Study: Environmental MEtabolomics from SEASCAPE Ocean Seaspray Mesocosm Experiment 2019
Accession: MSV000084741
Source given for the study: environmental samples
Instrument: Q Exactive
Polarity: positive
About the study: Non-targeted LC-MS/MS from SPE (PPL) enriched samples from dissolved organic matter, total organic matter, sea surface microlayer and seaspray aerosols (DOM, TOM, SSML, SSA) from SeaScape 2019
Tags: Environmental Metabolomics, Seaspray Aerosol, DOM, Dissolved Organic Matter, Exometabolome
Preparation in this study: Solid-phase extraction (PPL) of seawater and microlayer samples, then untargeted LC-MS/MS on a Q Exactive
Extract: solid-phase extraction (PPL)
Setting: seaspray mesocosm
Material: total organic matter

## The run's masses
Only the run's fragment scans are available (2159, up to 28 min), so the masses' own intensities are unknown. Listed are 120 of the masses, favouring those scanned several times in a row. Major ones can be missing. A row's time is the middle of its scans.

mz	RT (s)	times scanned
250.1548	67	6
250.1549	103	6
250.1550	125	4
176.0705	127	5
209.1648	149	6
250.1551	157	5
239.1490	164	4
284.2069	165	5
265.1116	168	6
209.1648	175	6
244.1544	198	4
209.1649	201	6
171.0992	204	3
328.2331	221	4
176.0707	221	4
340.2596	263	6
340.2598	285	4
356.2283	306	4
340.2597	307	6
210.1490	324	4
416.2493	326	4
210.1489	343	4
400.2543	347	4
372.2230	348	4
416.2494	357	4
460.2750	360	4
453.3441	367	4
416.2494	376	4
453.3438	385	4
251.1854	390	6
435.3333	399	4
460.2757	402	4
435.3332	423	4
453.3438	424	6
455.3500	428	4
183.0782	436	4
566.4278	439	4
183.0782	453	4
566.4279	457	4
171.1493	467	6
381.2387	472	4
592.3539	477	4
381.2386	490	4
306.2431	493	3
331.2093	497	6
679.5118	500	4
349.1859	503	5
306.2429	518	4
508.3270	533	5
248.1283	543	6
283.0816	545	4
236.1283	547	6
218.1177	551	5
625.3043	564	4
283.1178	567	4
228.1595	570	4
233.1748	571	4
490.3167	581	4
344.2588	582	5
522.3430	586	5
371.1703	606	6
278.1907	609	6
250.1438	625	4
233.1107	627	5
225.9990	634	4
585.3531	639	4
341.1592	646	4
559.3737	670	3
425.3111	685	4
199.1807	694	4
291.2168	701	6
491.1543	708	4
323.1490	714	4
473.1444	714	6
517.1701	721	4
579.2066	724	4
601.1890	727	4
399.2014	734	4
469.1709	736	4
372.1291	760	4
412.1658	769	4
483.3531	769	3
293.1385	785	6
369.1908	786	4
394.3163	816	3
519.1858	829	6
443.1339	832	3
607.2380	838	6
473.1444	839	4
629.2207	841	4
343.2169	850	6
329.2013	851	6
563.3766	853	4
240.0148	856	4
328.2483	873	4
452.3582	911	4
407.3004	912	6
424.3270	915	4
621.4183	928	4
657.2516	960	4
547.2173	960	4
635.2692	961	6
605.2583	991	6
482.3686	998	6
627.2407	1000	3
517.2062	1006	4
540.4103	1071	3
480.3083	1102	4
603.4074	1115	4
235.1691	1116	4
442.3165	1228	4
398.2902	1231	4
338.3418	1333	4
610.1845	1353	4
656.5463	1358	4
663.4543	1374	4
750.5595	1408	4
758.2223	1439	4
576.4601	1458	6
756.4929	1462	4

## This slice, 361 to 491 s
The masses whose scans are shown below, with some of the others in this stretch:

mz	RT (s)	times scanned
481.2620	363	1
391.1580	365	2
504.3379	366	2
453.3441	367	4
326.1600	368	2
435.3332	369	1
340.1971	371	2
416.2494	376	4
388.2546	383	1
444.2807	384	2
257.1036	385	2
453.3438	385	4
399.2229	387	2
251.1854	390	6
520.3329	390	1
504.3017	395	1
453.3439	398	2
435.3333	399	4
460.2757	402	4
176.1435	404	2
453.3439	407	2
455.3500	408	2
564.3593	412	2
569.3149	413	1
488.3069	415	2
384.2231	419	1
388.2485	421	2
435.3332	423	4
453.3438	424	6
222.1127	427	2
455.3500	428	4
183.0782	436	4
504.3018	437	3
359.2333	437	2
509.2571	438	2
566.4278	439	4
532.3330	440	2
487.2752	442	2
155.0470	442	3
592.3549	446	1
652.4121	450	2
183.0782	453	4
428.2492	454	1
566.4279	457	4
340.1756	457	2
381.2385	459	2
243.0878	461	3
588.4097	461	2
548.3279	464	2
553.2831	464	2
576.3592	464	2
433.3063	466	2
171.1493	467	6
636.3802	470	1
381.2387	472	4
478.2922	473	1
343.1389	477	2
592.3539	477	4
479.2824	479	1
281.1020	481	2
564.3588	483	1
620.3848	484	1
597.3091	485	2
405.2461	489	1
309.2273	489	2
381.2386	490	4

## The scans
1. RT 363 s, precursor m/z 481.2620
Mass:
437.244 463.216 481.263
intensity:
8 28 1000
Tentative composition C20H42NaO11+. A better scan would help confirm this.

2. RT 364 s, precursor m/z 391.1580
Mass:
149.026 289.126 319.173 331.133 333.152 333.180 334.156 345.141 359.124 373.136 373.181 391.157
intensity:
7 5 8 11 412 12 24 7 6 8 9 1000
Likely formula C15H28O10 ([M+Na]+, ion C15H28NaO10+). A better scan would help confirm this. Estimated probability 0.89.
Assigned peaks: 391.157: C15H28NaO10+ precursor | 333.152: C13H26NaO8+ (loss of C2H2O2)
Possible structures for C15H28O10 [M+Na]+ (probability): COC(=O)COCCOCCOCCOCCOCCOCC(=O)O: 35% | none of these: 65%

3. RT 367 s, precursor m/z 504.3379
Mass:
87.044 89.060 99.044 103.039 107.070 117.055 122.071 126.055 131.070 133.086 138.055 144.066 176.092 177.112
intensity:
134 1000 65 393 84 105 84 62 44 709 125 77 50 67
Likely formula C22H46O11 ([M+NH4]+, ion C22H50NO11+). Estimated probability 0.83.
Assigned peaks: 177.112: C8H17O4+ | 176.092: C7H14NO4+ | 133.086: C6H13O3+ | 131.070: C6H11O3+ | 117.055: C5H9O3+ | 107.070: C4H11O3+ | 103.039: C4H7O3+ | 99.044: C5H7O2+ | 89.060: C4H9O2+ | 87.044: C4H7O2+
Possible structures for C22H46O11 [M+NH4]+ (probability): CCOCCOCCOCCOCCOCCOCCOCCOCCOCCOCCO: 10% | OCCOCCOCCOCCOCCCCOCCOCCOCCOCCOCCO: 7% | none of these: 83%

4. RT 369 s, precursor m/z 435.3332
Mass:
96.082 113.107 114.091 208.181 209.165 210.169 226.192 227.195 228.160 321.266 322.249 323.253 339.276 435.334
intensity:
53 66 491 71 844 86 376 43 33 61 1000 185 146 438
Tentative composition C24H43N4O3+. Estimated probability 0.57.
Assigned peaks: 435.334: C24H43N4O3+ precursor | 339.276: C18H35N4O2+ (loss of C6H8O) | 322.249: C18H32N3O2+ | 321.266: C18H33N4O+ | 226.192: C12H24N3O+ | 209.165: C12H21N2O+ | 208.181: C12H22N3+ | 114.091: C6H12NO+ | 113.107: C6H13N2+

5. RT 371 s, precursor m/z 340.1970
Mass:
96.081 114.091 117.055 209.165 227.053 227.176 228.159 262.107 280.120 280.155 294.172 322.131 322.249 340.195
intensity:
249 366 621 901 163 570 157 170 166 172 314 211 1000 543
By mass alone: 117.055 C5H9O3+, 114.091 C6H12NO+, 96.081 C6H10N+.

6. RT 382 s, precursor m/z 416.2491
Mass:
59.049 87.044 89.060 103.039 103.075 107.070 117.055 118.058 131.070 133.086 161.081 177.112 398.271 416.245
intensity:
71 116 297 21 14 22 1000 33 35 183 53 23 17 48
Likely COC(=O)COCCOCCOCCOCCOCCOCCOCCO (C17H34O10, [M+NH4]+). Estimated probability 0.70.
Assigned peaks: 416.245: C17H38NO10+ precursor | 161.081: C7H13O4+ | 133.086: C6H13O3+ from *CCOCCOCCO | 117.055: C5H9O3+ | 89.060: C4H9O2+ from *CCOCCO | 87.044: C4H7O2+ | 59.049: C3H7O+
Possible structures for C17H34O10 [M+NH4]+ (probability): COC(=O)COCCOCCOCCOCCOCCOCCOCCO: 70% | O=C(O)CCOCCOCCOCCOCCOCCOCCOCCO: 4% | none of these: 26%

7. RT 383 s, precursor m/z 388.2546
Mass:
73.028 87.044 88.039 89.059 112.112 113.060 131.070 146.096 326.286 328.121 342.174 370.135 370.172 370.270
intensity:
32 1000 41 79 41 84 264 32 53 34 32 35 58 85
By mass alone: 131.070 C6H11O3+, 113.060 C6H9O2+, 89.059 C4H9O2+, 87.044 C4H7O2+.

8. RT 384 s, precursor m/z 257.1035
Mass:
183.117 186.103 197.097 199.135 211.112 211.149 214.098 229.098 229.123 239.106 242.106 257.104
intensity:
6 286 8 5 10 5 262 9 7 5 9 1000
Likely Lumiflavin, Cc1cc2nc3c(O)nc(=O)nc-3n(C)c2cc1C (C13H12N4O2, [M+H]+). Estimated probability 0.80.
Assigned peaks: 257.104: C13H13N4O2+ precursor | 214.098: C12H12N3O+ (loss of HNCO) | 186.103: C11H12N3+ (loss of C2HNO2)
Possible structures for C13H12N4O2 [M+H]+ (probability): Lumiflavin, Cc1cc2nc3c(O)nc(=O)nc-3n(C)c2cc1C: 80% | none of these: 20%

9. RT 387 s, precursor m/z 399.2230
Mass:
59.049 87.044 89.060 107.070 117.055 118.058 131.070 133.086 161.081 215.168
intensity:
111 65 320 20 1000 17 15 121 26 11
[M+H]+ of C17H34O10; best candidate, uncertain: COC(=O)COCCOCCOCCOCCOCCOCCOCCO. Estimated probability 0.60.
Assigned peaks: 133.086: C6H13O3+ | 117.055: C5H9O3+ | 89.060: C4H9O2+ | 87.044: C4H7O2+ | 59.049: C3H7O+
Possible structures for C17H34O10 [M+H]+ (probability): COC(=O)COCCOCCOCCOCCOCCOCCOCCO: 60% | O=C(O)CCOCCOCCOCCOCCOCCOCCOCCO: 5% | none of these: 35%

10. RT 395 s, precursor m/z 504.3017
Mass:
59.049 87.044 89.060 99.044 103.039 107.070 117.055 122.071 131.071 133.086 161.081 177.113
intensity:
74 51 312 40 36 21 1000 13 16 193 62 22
Likely COC(=O)COCCOCCOCCOCCOCCOCCOCCOCCOCCO (C21H42O12, [M+NH4]+). Estimated probability 0.79.
Assigned peaks: 161.081: C7H13O4+ | 133.086: C6H13O3+ from *CCOCCOCCO | 117.055: C5H9O3+ | 89.060: C4H9O2+ from *CCOCCO | 87.044: C4H7O2+ | 59.049: C3H7O+
Possible structures for C21H42O12 [M+NH4]+ (probability): COC(=O)COCCOCCOCCOCCOCCOCCOCCOCCOCCO: 79% | none of these: 21%

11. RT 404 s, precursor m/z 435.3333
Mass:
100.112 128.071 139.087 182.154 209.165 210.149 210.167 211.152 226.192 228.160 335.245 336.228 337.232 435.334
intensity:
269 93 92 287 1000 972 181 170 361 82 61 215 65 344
Likely formula C24H42N4O3 ([M+H]+, ion C24H43N4O3+). Estimated probability 0.75.
Assigned peaks: 435.334: C24H43N4O3+ precursor | 336.228: C18H30N3O3+ (loss of C6H13N) | 335.245: C18H31N4O2+ | 228.160: C12H22NO3+ | 226.192: C12H24N3O+ | 210.149: C12H20NO2+ | 209.165: C12H21N2O+ | 182.154: C11H20NO+ | 139.087: C7H11N2O+ | 128.071: C6H10NO2+ | 100.112: C6H14N+

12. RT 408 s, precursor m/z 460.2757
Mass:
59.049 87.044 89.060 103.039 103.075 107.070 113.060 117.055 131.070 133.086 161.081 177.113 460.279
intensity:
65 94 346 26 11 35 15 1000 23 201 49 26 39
Likely COC(=O)COCCOCCOCCOCCOCCOCCOCCOCCO (C19H38O11, [M+NH4]+). Estimated probability 0.74.
Assigned peaks: 460.279: C19H42NO11+ precursor | 161.081: C7H13O4+ | 133.086: C6H13O3+ from *CCOCCOCCO | 117.055: C5H9O3+ | 89.060: C4H9O2+ from *CCOCCO | 87.044: C4H7O2+ | 59.049: C3H7O+
Possible structures for C19H38O11 [M+NH4]+ (probability): COC(=O)COCCOCCOCCOCCOCCOCCOCCOCCO: 74% | O=C(O)CCOCCOCCOCCOCCOCCOCCOCCOCCO: 5% | none of these: 21%

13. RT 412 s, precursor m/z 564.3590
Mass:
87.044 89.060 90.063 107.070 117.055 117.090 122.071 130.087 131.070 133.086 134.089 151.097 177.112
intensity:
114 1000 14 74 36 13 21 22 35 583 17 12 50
Tentative: dodecaethylene glycol (C24H50O13, [M+NH4]+), OCCOCCOCCOCCOCCOCCOCCOCCOCCOCCOCCOCCO, or a close isomer.
Assigned peaks: 177.112: C8H17O4+ | 133.086: C6H13O3+ | 131.070: C6H11O3+ | 117.090: C6H13O2+ | 89.060: C4H9O2+ | 87.044: C4H7O2+

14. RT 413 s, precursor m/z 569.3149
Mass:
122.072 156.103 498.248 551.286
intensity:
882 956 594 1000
Comes out with scan 13, and the two masses fit one molecule, C24H50O13, as [M+NH4]+ there and [M+Na]+ here. That would make the ion C24H50NaO13+.

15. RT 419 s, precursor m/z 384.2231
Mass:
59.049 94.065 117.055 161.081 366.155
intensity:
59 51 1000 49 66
[M+NH4]+ of C16H30O9; best candidate, uncertain: CCOC(=O)CCOCCOCCOCCOCCOCC(=O)OC. Estimated probability 0.64.
Assigned peaks: 161.081: C7H13O4+ | 117.055: C5H9O3+ | 59.049: C3H7O+
Possible structures for C16H30O9 [M+NH4]+ (probability): CCOC(=O)CCOCCOCCOCCOCCOCC(=O)OC: 64% | none of these: 36%

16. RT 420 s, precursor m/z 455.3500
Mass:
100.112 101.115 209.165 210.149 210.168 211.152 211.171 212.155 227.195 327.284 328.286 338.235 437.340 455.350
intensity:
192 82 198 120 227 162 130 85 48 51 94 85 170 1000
Losses from the precursor: H2O to 437.340. By mass alone: 100.112 C6H14N+.

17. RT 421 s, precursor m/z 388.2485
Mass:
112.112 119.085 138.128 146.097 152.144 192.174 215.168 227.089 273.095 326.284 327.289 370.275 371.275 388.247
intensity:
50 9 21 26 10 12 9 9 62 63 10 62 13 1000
By mass alone: 152.144 C10H18N+, 146.097 C10H12N+, 138.128 C9H16N+, 119.085 C9H11+, 112.112 C7H14N+.

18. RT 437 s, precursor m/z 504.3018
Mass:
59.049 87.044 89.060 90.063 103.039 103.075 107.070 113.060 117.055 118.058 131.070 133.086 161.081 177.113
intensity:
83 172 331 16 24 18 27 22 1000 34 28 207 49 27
Likely COC(=O)COCCOCCOCCOCCOCCOCCOCCOCCOCCO (C21H42O12, [M+NH4]+). Estimated probability 0.79.
Assigned peaks: 161.081: C7H13O4+ | 133.086: C6H13O3+ from *CCOCCOCCO | 117.055: C5H9O3+ | 89.060: C4H9O2+ from *CCOCCO | 87.044: C4H7O2+ | 59.049: C3H7O+
Possible structures for C21H42O12 [M+NH4]+ (probability): COC(=O)COCCOCCOCCOCCOCCOCCOCCOCCOCCO: 79% | none of these: 21%

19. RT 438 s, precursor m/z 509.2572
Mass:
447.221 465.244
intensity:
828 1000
Elutes with scan 18, and together they fit one molecule, C21H42O12, as [M+NH4]+ there and [M+Na]+ here. So this ion is probably C21H42NaO12+.

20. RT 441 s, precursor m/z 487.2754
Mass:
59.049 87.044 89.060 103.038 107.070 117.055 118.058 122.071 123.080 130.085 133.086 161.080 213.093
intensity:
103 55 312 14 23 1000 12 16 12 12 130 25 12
[M+H]+ of C21H42O12; best candidate, uncertain: COC(=O)COCCOCCOCCOCCOCCOCCOCCOCCOCCO. Estimated probability 0.63.
Assigned peaks: 133.086: C6H13O3+ | 117.055: C5H9O3+ | 89.060: C4H9O2+ | 87.044: C4H7O2+ | 59.049: C3H7O+
Possible structures for C21H42O12 [M+H]+ (probability): COC(=O)COCCOCCOCCOCCOCCOCCOCCOCCOCCO: 63% | O=C(O)CCOCCOCCOCCOCCOCCOCCOCCOCCOCCO: 7% | none of these: 30%

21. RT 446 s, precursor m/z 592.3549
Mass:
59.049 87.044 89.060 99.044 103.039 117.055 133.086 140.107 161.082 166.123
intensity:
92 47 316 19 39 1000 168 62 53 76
Likely COC(=O)COCCOCCOCCOCCOCCOCCOCCOCCOCCOCCOCCO (C25H50O14, [M+NH4]+). Estimated probability 0.72.
Assigned peaks: 166.123: C10H16NO+ | 161.082: C7H13O4+ | 133.086: C6H13O3+ from *CCOCCOCCO | 117.055: C5H9O3+ | 89.060: C4H9O2+ from *CCOCCO | 87.044: C4H7O2+ | 59.049: C3H7O+
Possible structures for C25H50O14 [M+NH4]+ (probability): COC(=O)COCCOCCOCCOCCOCCOCCOCCOCCOCCOCCOCCO: 72% | none of these: 28%

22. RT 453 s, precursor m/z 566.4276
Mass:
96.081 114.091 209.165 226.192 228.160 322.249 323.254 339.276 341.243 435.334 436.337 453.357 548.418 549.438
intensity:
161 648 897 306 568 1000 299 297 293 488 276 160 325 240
Tentative composition C30H56N5O5+. Estimated probability 0.64.
Assigned peaks: 548.418: C30H54N5O4+ (loss of H2O) | 435.334: C24H43N4O3+ | 341.243: C18H33N2O4+ | 339.276: C18H35N4O2+ | 322.249: C18H32N3O2+ | 228.160: C12H22NO3+ | 226.192: C12H24N3O+ | 209.165: C12H21N2O+ | 114.091: C6H12NO+ | 96.081: C6H10N+
Possible structures for C30H55N5O5 [M+H]+ (probability): O=C1CCCCCNC(=O)CCCCCNC(=O)CCCCCNC(=O)CCCCCNC(=O)CCCCCN1: 11% | N#CCCCCCNC(=O)CCCCCNC(=O)CCCCCNC(=O)CCCCCNC(=O)CCCCCO (in silico): 7% | none of these: 82%

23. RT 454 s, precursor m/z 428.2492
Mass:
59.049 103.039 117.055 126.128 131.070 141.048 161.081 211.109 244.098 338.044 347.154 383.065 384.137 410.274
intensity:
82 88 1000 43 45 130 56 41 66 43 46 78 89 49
Likely formula C18H34O10 ([M+NH4]+, ion C18H38NO10+). A better scan would help confirm this. Estimated probability 0.77.
Assigned peaks: 161.081: C7H13O4+ | 131.070: C6H11O3+ | 117.055: C5H9O3+ | 103.039: C4H7O3+ | 59.049: C3H7O+
Possible structures for C18H34O10 [M+NH4]+ (probability): CCOC(=O)CCOCCOCCOCCOCCOCCOCC(=O)OC: 31% | none of these: 69%

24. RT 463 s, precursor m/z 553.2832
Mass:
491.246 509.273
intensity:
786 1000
Composition C23H46NaO13+; not identified further. Another ion of the same compound would help confirm this.

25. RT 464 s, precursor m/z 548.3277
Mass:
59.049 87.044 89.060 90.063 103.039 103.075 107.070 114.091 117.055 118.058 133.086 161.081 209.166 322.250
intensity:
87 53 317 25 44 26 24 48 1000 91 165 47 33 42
Likely COC(=O)COCCOCCOCCOCCOCCOCCOCCOCCOCCOCCO (C23H46O13, [M+NH4]+). Estimated probability 0.71.
Assigned peaks: 161.081: C7H13O4+ | 133.086: C6H13O3+ from *CCOCCOCCO | 117.055: C5H9O3+ | 103.039: C4H7O3+ | 89.060: C4H9O2+ from *CCOCCO | 87.044: C4H7O2+ | 59.049: C3H7O+
Possible structures for C23H46O13 [M+NH4]+ (probability): COC(=O)COCCOCCOCCOCCOCCOCCOCCOCCOCCOCCO: 71% | O=C(O)CCOCCOCCOCCOCCOCCOCCOCCOCCOCCOCCO: 4% | none of these: 25%

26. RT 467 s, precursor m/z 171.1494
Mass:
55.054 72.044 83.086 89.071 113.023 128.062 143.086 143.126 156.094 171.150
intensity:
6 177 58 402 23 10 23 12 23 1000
Likely formula C9H18N2O ([M+H]+, ion C9H19N2O+). Estimated probability 0.89.
Assigned peaks: 171.150: C9H19N2O+ precursor | 89.071: C3H9N2O+ (loss of C6H10) | 83.086: C6H11+ (loss of C3H8N2O) | 72.044: C3H6NO+ (loss of C6H13N)
Possible structures for C9H18N2O [M+H]+ (probability): 3-Cyclohexyl-1,1-dimethylurea, CN(C)C(=O)NC1CCCCC1: 28% | none of these: 72%

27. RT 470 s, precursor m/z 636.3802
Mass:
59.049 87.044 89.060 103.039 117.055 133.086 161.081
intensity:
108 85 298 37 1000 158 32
Likely COC(=O)COCCOCCOCCOCCOCCOCCOCCOCCOCCOCCOCCOCCO (C27H54O15, [M+NH4]+). Estimated probability 0.74. Likely class: Carboxylic acids and derivatives.
Assigned peaks: 133.086: C6H13O3+ from *CCOCCOCCO | 117.055: C5H9O3+ | 89.060: C4H9O2+ from *CCOCCO | 87.044: C4H7O2+ | 59.049: C3H7O+
Possible structures for C27H54O15 [M+NH4]+ (probability): COC(=O)COCCOCCOCCOCCOCCOCCOCCOCCOCCOCCOCCOCCO: 74% | O=C(O)CCOCCOCCOCCOCCOCCOCCOCCOCCOCCOCCOCCOCCO: 6% | none of these: 20%

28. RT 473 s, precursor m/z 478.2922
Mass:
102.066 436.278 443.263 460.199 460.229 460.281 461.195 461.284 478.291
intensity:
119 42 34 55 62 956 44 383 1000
Likely formula C25H39N3O6 ([M+H]+, ion C25H40N3O6+). A better scan would help confirm this. Estimated probability 0.71.
Assigned peaks: 478.291: C25H40N3O6+ precursor | 460.281: C25H38N3O5+ (loss of H2O) | 102.066: C3H8N3O+

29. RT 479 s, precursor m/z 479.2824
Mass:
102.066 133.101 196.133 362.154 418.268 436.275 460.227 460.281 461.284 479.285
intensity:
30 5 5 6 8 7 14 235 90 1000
Tentative composition C21H44NaO10+. Another ion of the same compound would help confirm this.

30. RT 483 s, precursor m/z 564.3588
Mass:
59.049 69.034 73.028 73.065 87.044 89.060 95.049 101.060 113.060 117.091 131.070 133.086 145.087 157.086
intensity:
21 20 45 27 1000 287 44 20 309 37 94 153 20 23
Likely dodecaethylene glycol, OCCOCCOCCOCCOCCOCCOCCOCCOCCOCCOCCOCCO (C24H50O13, [M+NH4]+). Estimated probability 0.86. Likely class: Organooxygen compounds.
Assigned peaks: 133.086: C6H13O3+ from *CCOCCOCCO | 131.070: C6H11O3+ | 113.060: C6H9O2+ | 95.049: C6H7O+ | 89.060: C4H9O2+ from *CCOCCO | 87.044: C4H7O2+ | 73.028: C3H5O2+
Possible structures for C24H50O13 [M+NH4]+ (probability): dodecaethylene glycol, OCCOCCOCCOCCOCCOCCOCCOCCOCCOCCOCCOCCO: 86% | none of these: 14%

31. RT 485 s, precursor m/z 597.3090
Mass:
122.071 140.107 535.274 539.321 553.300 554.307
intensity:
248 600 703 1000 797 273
Composition C25H50NaO14+; not identified further. Another ion of the same compound would help confirm this.

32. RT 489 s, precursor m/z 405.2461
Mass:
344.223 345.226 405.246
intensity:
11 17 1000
Likely formula C18H38O8 ([M+Na]+, ion C18H38NaO8+). Estimated probability 0.79. Likely class: Organooxygen compounds. Another ion of the same compound would help confirm this.
Assigned peaks: 405.246: C18H38NaO8+ precursor | 345.226: C16H34NaO6+ (loss of C2H4O2)

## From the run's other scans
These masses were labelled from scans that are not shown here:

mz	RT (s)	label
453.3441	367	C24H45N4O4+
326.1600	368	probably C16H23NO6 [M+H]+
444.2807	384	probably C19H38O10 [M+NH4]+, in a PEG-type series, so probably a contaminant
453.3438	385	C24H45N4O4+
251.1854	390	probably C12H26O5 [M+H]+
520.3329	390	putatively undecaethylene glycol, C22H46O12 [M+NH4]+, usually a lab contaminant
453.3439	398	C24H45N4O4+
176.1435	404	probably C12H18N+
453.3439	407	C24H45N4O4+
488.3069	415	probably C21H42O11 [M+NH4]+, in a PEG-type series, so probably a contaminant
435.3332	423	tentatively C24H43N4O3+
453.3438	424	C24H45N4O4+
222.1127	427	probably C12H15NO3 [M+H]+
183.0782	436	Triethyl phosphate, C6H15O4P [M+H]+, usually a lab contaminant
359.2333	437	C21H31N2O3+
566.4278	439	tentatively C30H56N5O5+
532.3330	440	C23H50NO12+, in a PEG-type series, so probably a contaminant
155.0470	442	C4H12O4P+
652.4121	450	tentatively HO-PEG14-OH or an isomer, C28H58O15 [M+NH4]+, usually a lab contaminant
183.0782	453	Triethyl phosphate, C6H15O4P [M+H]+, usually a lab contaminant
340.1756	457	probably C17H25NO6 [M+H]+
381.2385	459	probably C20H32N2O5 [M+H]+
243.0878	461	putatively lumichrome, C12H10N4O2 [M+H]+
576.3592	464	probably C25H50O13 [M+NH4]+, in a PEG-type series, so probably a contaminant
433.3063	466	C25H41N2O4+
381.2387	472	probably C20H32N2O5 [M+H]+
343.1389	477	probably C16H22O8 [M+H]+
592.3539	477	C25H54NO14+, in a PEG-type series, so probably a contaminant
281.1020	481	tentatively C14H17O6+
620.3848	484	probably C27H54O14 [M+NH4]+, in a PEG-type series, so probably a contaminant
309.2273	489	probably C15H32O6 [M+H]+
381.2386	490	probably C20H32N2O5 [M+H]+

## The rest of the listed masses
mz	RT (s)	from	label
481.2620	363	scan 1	tentatively C20H42NaO11+
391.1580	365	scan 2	probably C15H28O10 [M+Na]+
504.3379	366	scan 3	probably C22H46O11 [M+NH4]+, in a PEG-type series, so probably a contaminant
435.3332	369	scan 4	tentatively C24H43N4O3+
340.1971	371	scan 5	unassigned
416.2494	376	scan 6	likely COC(=O)COCCOCCOCCOCCOCCOCCOCCO, C17H34O10 [M+NH4]+, usually a lab contaminant
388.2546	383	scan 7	unassigned
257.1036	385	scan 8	likely Lumiflavin, C13H12N4O2 [M+H]+
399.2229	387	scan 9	tentatively COC(=O)COCCOCCOCCOCCOCCOCCOCCO, C17H34O10 [M+H]+, usually a lab contaminant
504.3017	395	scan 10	likely COC(=O)COCCOCCOCCOCCOCCOCCOCCOCCOCCO, C21H42O12 [M+NH4]+, usually a lab contaminant
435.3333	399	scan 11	probably C24H42N4O3 [M+H]+
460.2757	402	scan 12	likely COC(=O)COCCOCCOCCOCCOCCOCCOCCOCCO, C19H38O11 [M+NH4]+, usually a lab contaminant
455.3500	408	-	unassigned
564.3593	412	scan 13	tentatively dodecaethylene glycol or an isomer, C24H50O13 [M+NH4]+, usually a lab contaminant
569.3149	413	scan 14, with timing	probably [M+Na]+ of the molecule that gives 564.3593 (tentatively dodecaethylene glycol or an isomer), usually a lab contaminant
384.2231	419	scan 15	tentatively CCOC(=O)CCOCCOCCOCCOCCOCC(=O)OC, C16H30O9 [M+NH4]+, usually a lab contaminant
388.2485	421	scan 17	unassigned
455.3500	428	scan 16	unassigned
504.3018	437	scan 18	likely COC(=O)COCCOCCOCCOCCOCCOCCOCCOCCOCCO, C21H42O12 [M+NH4]+, usually a lab contaminant
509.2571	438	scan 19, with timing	probably [M+Na]+ of the molecule that gives 504.3018 (likely COC(=O)COCCOCCOCCOCCOCCOCCOCCOCCOCCO), usually a lab contaminant
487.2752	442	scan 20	tentatively COC(=O)COCCOCCOCCOCCOCCOCCOCCOCCOCCO, C21H42O12 [M+H]+, usually a lab contaminant
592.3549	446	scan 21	likely COC(=O)COCCOCCOCCOCCOCCOCCOCCOCCOCCOCCOCCO, C25H50O14 [M+NH4]+, usually a lab contaminant
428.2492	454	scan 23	probably C18H34O10 [M+NH4]+
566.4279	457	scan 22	tentatively C30H56N5O5+
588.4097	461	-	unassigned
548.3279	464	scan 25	likely COC(=O)COCCOCCOCCOCCOCCOCCOCCOCCOCCOCCO, C23H46O13 [M+NH4]+, usually a lab contaminant
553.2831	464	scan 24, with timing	probably [M+Na]+ of the molecule that gives 548.3279 (likely COC(=O)COCCOCCOCCOCCOCCOCCOCCOCCOCCOCCO), usually a lab contaminant
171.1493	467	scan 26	probably C9H18N2O [M+H]+
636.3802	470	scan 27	likely COC(=O)COCCOCCOCCOCCOCCOCCOCCOCCOCCOCCOCCOCCO, C27H54O15 [M+NH4]+, usually a lab contaminant
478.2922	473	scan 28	probably C25H39N3O6 [M+H]+
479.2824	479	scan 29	tentatively C21H44NaO10+
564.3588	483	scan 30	likely dodecaethylene glycol, C24H50O13 [M+NH4]+, usually a lab contaminant
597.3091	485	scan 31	probably C25H50NaO14+, in a PEG-type series, so probably a contaminant
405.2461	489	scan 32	probably C18H38O8 [M+Na]+

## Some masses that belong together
- At 412 s, 2 masses probably come from one molecule, tentatively dodecaethylene glycol or an isomer (C24H50O13), usually a lab contaminant: 564.3593 [M+NH4]+ and 569.3149 [M+Na]+.
- At 437 s, 2 masses probably come from one molecule, likely COC(=O)COCCOCCOCCOCCOCCOCCOCCOCCOCCO (C21H42O12), usually a lab contaminant: 504.3018 [M+NH4]+ and 509.2571 [M+Na]+.
- At 464 s, 2 masses probably come from one molecule, likely COC(=O)COCCOCCOCCOCCOCCOCCOCCOCCOCCOCCO (C23H46O13), usually a lab contaminant: 548.3279 [M+NH4]+ and 553.2831 [M+Na]+.